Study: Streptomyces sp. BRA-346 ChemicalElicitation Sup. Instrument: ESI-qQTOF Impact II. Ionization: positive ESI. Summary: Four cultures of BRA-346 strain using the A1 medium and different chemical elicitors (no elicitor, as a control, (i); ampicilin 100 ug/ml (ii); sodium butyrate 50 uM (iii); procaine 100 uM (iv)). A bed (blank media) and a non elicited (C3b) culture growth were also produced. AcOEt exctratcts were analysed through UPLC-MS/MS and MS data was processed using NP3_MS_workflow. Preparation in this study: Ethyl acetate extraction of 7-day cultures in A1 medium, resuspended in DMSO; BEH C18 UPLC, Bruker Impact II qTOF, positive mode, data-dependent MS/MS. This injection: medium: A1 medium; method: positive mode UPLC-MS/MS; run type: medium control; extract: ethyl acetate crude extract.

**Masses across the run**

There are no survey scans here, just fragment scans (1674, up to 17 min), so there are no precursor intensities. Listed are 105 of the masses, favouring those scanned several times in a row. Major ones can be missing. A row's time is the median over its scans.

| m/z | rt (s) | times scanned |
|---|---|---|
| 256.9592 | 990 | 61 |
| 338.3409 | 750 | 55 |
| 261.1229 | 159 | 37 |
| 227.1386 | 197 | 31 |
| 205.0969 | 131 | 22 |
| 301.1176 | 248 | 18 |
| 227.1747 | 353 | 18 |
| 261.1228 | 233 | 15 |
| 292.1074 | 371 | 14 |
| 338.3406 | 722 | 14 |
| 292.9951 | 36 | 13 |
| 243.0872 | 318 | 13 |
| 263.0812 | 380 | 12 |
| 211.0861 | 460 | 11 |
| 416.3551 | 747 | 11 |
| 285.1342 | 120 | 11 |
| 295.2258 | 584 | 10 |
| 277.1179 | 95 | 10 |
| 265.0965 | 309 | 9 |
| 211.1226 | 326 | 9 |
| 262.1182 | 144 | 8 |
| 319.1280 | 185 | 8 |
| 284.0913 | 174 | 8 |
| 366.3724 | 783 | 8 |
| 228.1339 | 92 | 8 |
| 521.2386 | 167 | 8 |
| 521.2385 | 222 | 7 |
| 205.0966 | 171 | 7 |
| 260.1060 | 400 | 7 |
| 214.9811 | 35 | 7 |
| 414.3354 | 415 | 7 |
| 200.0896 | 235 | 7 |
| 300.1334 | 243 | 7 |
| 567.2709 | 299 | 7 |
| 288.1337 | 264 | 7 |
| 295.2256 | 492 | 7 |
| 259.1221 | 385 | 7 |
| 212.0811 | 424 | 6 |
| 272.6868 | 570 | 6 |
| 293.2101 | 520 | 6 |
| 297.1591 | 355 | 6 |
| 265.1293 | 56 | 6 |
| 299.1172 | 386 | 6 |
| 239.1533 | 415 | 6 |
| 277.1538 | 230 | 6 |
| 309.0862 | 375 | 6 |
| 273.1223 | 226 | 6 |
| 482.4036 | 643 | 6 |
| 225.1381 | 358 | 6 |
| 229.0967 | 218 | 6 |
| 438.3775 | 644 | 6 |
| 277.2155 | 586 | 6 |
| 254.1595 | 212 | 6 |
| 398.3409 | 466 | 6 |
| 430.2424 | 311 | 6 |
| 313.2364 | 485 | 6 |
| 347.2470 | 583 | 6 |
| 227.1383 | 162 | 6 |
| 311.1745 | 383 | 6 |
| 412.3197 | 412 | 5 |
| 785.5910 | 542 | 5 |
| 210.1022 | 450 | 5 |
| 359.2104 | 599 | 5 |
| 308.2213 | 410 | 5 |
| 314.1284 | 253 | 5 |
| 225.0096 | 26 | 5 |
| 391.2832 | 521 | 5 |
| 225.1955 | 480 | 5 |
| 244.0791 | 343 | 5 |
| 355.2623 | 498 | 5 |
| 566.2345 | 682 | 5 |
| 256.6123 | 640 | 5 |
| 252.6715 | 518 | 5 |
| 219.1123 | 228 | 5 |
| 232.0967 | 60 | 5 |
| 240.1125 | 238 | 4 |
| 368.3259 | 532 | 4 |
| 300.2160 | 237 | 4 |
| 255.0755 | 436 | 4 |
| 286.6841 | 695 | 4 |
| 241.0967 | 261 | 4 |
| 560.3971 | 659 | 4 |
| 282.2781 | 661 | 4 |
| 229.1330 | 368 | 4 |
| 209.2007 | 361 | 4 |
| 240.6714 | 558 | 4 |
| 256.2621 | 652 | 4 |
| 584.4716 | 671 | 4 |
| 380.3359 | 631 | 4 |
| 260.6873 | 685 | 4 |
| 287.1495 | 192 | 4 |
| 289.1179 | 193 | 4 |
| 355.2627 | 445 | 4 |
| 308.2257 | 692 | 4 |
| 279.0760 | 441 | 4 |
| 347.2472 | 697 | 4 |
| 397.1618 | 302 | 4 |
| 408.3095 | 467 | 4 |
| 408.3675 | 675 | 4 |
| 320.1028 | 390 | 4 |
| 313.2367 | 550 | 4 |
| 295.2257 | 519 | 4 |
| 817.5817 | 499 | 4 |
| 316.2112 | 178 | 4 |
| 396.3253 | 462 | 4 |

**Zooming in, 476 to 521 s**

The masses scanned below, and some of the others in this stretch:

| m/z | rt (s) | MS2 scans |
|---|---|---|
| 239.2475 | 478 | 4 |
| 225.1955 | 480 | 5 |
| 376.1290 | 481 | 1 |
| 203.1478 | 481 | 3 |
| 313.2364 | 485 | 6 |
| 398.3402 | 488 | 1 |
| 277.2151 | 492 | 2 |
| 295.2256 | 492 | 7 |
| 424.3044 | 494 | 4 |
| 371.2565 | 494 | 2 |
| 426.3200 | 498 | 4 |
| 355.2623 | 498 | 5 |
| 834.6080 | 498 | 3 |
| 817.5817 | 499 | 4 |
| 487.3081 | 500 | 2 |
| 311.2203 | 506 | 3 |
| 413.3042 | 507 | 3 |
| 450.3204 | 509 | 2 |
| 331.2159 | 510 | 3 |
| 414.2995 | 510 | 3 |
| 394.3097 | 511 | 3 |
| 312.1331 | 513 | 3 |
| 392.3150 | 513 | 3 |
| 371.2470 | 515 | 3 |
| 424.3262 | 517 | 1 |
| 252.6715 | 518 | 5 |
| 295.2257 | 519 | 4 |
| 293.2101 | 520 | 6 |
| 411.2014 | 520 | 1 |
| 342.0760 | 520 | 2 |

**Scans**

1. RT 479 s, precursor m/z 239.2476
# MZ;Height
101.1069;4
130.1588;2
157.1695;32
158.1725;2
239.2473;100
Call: Assigned product ions: 157.1695 C9H21N2+, 130.1588 C8H20N+, 101.1069 C5H13N2+. Ion C15H31N2+, likely [M+H]+ of C15H30N2; structure open. Class: Organonitrogen compounds.
Possible structures for C15H30N2 [M+H]+ (probability):
CCCCN(C=NC1CCCCC1)CCCC (in silico) (18%)
none of these (82%)

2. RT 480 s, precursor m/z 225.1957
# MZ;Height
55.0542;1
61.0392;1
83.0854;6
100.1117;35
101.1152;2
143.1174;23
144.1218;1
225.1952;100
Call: Assigned ions: 143.1174 C7H15N2O+, 100.1117 C6H14N+, 83.0854 C6H11+, 55.0542 C4H7+. C13H24N2O, seen as [M+H]+; assigned to Dicyclohexylurea, O=C(NC1CCCCC1)NC1CCCCC1. Class: Organic carbonic acids and derivatives.
Possible structures for C13H24N2O [M+H]+ (probability):
Dicyclohexylurea, O=C(NC1CCCCC1)NC1CCCCC1 (97%)
none of these (3%)

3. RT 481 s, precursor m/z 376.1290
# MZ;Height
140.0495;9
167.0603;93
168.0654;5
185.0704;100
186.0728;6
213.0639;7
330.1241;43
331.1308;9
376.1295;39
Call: Assigned product ions: 330.1241 C20H16N3O2+, 185.0704 C11H9N2O+, 167.0603 C11H7N2+, 140.0495 C10H6N+. Ion C21H18N3O4+, likely [M+H]+ of C21H17N3O4; structure open.
Possible structures for C21H17N3O4 [M+H]+ (probability):
O=C(NC(Cc1ccc(O)cc1)C(=O)O)c1cc2c(cn1)[nH]c1ccccc12 (17%)
O=C(NC(Cc1ccc(O)cc1)C(=O)O)c1nccc2c1[nH]c1ccccc12 (in silico) (16%)
none of these (67%)

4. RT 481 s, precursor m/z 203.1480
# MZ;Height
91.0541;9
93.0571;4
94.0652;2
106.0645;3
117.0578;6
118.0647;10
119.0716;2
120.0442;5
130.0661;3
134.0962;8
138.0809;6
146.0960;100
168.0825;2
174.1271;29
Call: No confident formula. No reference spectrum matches.

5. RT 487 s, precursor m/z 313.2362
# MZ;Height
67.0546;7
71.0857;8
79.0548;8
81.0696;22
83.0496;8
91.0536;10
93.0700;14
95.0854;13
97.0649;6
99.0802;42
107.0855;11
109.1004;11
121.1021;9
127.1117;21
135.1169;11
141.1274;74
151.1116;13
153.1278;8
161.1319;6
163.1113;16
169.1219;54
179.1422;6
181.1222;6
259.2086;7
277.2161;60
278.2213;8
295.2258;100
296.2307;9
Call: Assigned product ions: 295.2258 C18H31O3+, 141.1274 C9H17O+. Composition C18H33O4+; not identified further.

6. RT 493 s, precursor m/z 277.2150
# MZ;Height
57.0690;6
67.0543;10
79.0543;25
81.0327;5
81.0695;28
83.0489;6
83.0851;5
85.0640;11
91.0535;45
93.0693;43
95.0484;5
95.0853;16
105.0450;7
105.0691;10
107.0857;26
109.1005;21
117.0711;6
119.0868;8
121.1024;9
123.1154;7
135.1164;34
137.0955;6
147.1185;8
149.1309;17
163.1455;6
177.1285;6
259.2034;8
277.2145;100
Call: Assigned product ions: 135.1164 C10H15+, 93.0693 C7H9+, 91.0535 C7H7+, 81.0695 C6H9+. Composition C18H29O2+; not identified further. Class: Fatty Acyls.

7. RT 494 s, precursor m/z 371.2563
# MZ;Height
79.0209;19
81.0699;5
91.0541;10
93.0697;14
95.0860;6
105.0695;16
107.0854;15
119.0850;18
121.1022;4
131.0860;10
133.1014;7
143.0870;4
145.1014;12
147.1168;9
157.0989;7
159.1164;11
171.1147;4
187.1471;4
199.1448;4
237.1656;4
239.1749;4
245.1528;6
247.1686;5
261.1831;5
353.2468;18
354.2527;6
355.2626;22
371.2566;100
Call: Precursor loses H2O to 353.2468. Assigned product ions: 353.2468 C24H33O2+, 145.1014 C11H13+, 119.0850 C9H11+, 107.0854 C8H11+, 105.0695 C8H9+, 93.0697 C7H9+. Composition C24H35O3+; not identified further. Class: Steroids and steroid derivatives. May be an in-source fragment.

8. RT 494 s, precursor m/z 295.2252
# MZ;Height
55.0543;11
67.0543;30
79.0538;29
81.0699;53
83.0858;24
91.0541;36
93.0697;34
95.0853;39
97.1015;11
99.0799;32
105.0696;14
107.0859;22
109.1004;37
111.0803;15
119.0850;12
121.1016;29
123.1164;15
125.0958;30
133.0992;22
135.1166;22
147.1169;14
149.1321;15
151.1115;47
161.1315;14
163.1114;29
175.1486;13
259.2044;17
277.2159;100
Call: Composition C18H31O3+; not identified further.

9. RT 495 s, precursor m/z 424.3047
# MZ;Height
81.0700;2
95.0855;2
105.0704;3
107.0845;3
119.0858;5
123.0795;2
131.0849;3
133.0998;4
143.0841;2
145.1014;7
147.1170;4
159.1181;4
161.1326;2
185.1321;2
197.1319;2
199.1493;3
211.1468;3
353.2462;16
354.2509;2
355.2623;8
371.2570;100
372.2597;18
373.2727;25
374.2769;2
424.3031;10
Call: Assigned ions: 371.2570 C24H35O3+, 353.2462 C24H33O2+, 145.1014 C11H13+, 119.0858 C9H11+. Formula C24H38O5, ion [M+NH4]+. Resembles 3-Dehydrocholic acid (CC(CCC(=O)O)C1CCC2C3C(O)CC4CC(=O)CCC4(C)C3CC(O)C12C) but not peak for peak; possibly an isomer. (Lipids and lipid-like molecules / Steroids and steroid derivatives)

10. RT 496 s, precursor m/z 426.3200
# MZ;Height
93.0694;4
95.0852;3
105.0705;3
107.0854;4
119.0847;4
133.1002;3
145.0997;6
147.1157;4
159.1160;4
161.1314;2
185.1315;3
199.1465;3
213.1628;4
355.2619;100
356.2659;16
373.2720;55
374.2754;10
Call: Assigned ions: 373.2720 C24H37O3+, 355.2619 C24H35O2+, 213.1628 C16H21+. C24H40O5, seen as [M+NH4]+. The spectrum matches cholic acid, OC(=O)CCC(C)C1CCC2C3C(O)CC4CC(O)CCC4(C)C3CC(O)C12C (MSI level 2). (Lipids and lipid-like molecules / Steroids and steroid derivatives)

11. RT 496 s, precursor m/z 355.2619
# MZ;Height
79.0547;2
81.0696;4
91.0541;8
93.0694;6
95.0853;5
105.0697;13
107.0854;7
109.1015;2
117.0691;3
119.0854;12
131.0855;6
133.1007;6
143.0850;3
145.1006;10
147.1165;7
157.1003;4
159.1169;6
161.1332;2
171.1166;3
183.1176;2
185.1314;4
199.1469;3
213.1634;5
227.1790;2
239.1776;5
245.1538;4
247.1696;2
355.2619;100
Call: Fragments: 145.1006 C11H13+, 119.0854 C9H11+, 105.0697 C8H9+. Composition C24H35O2+; not identified further. Class: Steroids and steroid derivatives.

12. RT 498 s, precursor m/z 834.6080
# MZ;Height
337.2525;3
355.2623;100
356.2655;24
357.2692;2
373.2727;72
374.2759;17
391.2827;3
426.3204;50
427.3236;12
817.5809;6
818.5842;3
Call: Appears at about the same time as scan 10, and together they fit one molecule, C24H40O5, as [M+NH4]+ there and [2M+NH4]+ here. So this ion is probably C48H84NO10+.

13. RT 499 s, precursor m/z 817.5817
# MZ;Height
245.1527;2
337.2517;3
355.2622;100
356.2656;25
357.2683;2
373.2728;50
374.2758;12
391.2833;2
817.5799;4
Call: Elutes with scan 10, and the two masses fit one molecule, C24H40O5, as [M+NH4]+ there and [2M+H]+ here. So this ion is probably C48H81O10+.

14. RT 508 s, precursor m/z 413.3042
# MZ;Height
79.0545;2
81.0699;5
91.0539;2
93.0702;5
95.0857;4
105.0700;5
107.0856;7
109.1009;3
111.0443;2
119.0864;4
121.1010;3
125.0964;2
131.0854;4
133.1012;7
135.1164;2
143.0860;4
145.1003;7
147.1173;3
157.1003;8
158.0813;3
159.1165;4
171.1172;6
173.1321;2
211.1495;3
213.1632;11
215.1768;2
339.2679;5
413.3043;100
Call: Assigned product ions: 213.1632 C16H21+, 157.1003 C12H13+, 133.1012 C10H13+, 107.0856 C8H11+. Composition C27H41O3+; not identified further.

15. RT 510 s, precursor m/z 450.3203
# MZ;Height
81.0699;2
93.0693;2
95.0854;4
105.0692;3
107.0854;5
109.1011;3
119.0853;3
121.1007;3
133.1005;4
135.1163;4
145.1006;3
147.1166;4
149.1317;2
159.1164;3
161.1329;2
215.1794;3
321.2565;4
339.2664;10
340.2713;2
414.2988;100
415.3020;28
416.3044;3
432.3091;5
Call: Fragment formulas: 432.3091 C26H42NO4+, 414.2988 C26H40NO3+, 339.2664 C24H35O+, 107.0854 C8H11+. [M+H]+ of C26H43NO5: Glycoursodeoxycholic acid, CC(CCC(=O)NCC(=O)O)C1CCC2C3C(O)CC4CC(O)CCC4(C)C3CCC12C, or an isomer much like it. Class: Steroids and steroid derivatives.

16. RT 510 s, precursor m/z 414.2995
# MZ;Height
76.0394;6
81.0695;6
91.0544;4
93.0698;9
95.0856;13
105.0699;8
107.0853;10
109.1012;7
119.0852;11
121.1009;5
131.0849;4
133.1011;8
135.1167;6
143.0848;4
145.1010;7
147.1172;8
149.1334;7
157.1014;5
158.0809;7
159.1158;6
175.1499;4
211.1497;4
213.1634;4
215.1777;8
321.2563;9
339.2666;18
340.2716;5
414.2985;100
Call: Appears at about the same time as scan 15, and the two masses fit one molecule, C26H43NO5, as [M+H]+ there and [M+H-2H2O]+ here. That would make the ion C26H40NO3+.

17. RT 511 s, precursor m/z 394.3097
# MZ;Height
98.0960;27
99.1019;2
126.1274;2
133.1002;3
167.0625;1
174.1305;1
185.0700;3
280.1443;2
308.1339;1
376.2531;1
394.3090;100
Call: Peaks explained: 133.1002 C10H13+, 126.1274 C8H16N+, 98.0960 C6H12N+. Ion C27H40NO+, likely [M+H]+ of C27H39NO; structure open.

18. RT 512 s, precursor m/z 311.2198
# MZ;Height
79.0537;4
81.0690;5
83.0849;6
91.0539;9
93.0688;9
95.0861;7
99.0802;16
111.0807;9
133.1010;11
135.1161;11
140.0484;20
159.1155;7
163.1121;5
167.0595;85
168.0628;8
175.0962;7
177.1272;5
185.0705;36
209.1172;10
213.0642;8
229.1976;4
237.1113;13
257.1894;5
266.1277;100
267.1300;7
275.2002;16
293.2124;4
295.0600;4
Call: Tentative composition C18H31O4+. A better scan would help confirm this. Some main peaks are unassigned, so the spectrum may be mixed.

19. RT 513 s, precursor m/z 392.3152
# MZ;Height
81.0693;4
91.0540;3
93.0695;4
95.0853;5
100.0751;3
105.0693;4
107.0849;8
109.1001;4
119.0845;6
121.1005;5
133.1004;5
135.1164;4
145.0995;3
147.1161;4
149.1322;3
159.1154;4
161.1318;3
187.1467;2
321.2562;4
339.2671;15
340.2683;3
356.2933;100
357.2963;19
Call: Assigned ions: 356.2933 C24H38NO+, 339.2671 C24H35O+, 119.0845 C9H11+, 107.0849 C8H11+. Composition C24H42NO3+; not identified further. Class: Steroids and steroid derivatives.

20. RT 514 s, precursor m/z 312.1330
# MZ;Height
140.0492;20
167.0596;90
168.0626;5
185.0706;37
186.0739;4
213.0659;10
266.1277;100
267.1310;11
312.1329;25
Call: Precursor loses CH2O2 to 266.1277. Fragments: 266.1277 C16H16N3O+, 213.0659 C12H9N2O2+, 185.0706 C11H9N2O+, 167.0596 C11H7N2+, 140.0492 C10H6N+. [M+H]+ of C17H17N3O3; best candidate, uncertain: CC(C)C(NC(=O)c1cc2c(cn1)[nH]c1ccccc12)C(=O)O.
Possible structures for C17H17N3O3 [M+H]+ (probability):
CC(C)C(NC(=O)c1cc2c(cn1)[nH]c1ccccc12)C(=O)O (57%)
CC(C)C(NC(=O)c1nccc2c1[nH]c1ccccc12)C(=O)O (in silico) (5%)
none of these (38%)

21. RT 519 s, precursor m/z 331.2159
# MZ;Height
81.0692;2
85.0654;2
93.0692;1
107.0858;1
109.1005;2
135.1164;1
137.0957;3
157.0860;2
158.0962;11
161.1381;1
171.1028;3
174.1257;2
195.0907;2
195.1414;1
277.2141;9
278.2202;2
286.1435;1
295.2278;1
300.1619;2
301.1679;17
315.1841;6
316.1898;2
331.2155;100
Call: Ion C23H27N2+, likely [M+H]+ of C23H26N2; structure open.
Possible structures for C23H26N2 [M+H]+ (probability):
Leucomalachite green, CN(C)c1ccc(C(c2ccccc2)c2ccc(N(C)C)cc2)cc1 (34%)
none of these (66%)

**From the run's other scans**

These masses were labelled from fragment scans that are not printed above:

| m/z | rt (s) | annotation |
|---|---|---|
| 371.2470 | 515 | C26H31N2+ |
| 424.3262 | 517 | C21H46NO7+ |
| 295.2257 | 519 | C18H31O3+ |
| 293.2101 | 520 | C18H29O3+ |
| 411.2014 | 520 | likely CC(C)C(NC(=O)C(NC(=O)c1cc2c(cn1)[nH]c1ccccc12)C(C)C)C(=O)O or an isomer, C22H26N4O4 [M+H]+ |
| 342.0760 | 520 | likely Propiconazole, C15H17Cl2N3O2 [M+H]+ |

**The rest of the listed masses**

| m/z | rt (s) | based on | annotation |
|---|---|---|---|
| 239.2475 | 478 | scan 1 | probably C15H30N2 [M+H]+ |
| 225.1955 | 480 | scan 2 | Dicyclohexylurea, C13H24N2O [M+H]+, usually a lab contaminant |
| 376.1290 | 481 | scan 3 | probably C21H17N3O4 [M+H]+ |
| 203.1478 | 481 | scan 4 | no label |
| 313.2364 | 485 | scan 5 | C18H33O4+ |
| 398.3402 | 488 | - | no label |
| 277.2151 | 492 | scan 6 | C18H29O2+ |
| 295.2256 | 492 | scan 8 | C18H31O3+ |
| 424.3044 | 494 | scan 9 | tentatively 3-Dehydrocholic acid or an isomer, C24H38O5 [M+NH4]+ |
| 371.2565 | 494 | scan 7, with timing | probably [M+H-2H2O]+ of the molecule that gives 424.3044 (tentatively 3-Dehydrocholic acid or an isomer) |
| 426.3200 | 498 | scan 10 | putatively cholic acid, C24H40O5 [M+NH4]+ |
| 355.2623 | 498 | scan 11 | C24H35O2+ |
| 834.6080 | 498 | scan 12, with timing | probably [2M+NH4]+ of the molecule that gives 426.3200 (putatively cholic acid) |
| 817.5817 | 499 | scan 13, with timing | probably [2M+H]+ of the molecule that gives 426.3200 (putatively cholic acid) |
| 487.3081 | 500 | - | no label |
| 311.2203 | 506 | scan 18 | tentatively C18H31O4+ (the spectrum may be mixed) |
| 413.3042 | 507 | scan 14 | C27H41O3+ |
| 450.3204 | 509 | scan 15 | Glycoursodeoxycholic acid or an isomer, C26H43NO5 [M+H]+ |
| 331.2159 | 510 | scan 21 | probably C23H26N2 [M+H]+ |
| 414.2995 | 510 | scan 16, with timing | probably [M+H-2H2O]+ of the molecule that gives 450.3204 (Glycoursodeoxycholic acid or an isomer) |
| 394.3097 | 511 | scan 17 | probably C27H39NO [M+H]+ |
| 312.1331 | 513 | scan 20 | tentatively CC(C)C(NC(=O)c1cc2c(cn1)[nH]c1ccccc12)C(=O)O, C17H17N3O3 [M+H]+ |
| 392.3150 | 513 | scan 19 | C24H42NO3+ |
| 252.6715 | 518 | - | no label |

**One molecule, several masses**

- At 494 s, 2 masses probably come from one molecule, tentatively 3-Dehydrocholic acid or an isomer (C24H38O5): 424.3044 [M+NH4]+ and 371.2565 [M+H-2H2O]+.
- At 498 s, 3 masses probably come from one molecule, putatively cholic acid (C24H40O5): 426.3200 [M+NH4]+, 817.5817 [2M+H]+ and 834.6080 [2M+NH4]+.
- At 509 s, 2 masses probably come from one molecule, Glycoursodeoxycholic acid or an isomer (C26H43NO5): 450.3204 [M+H]+ and 414.2995 [M+H-2H2O]+.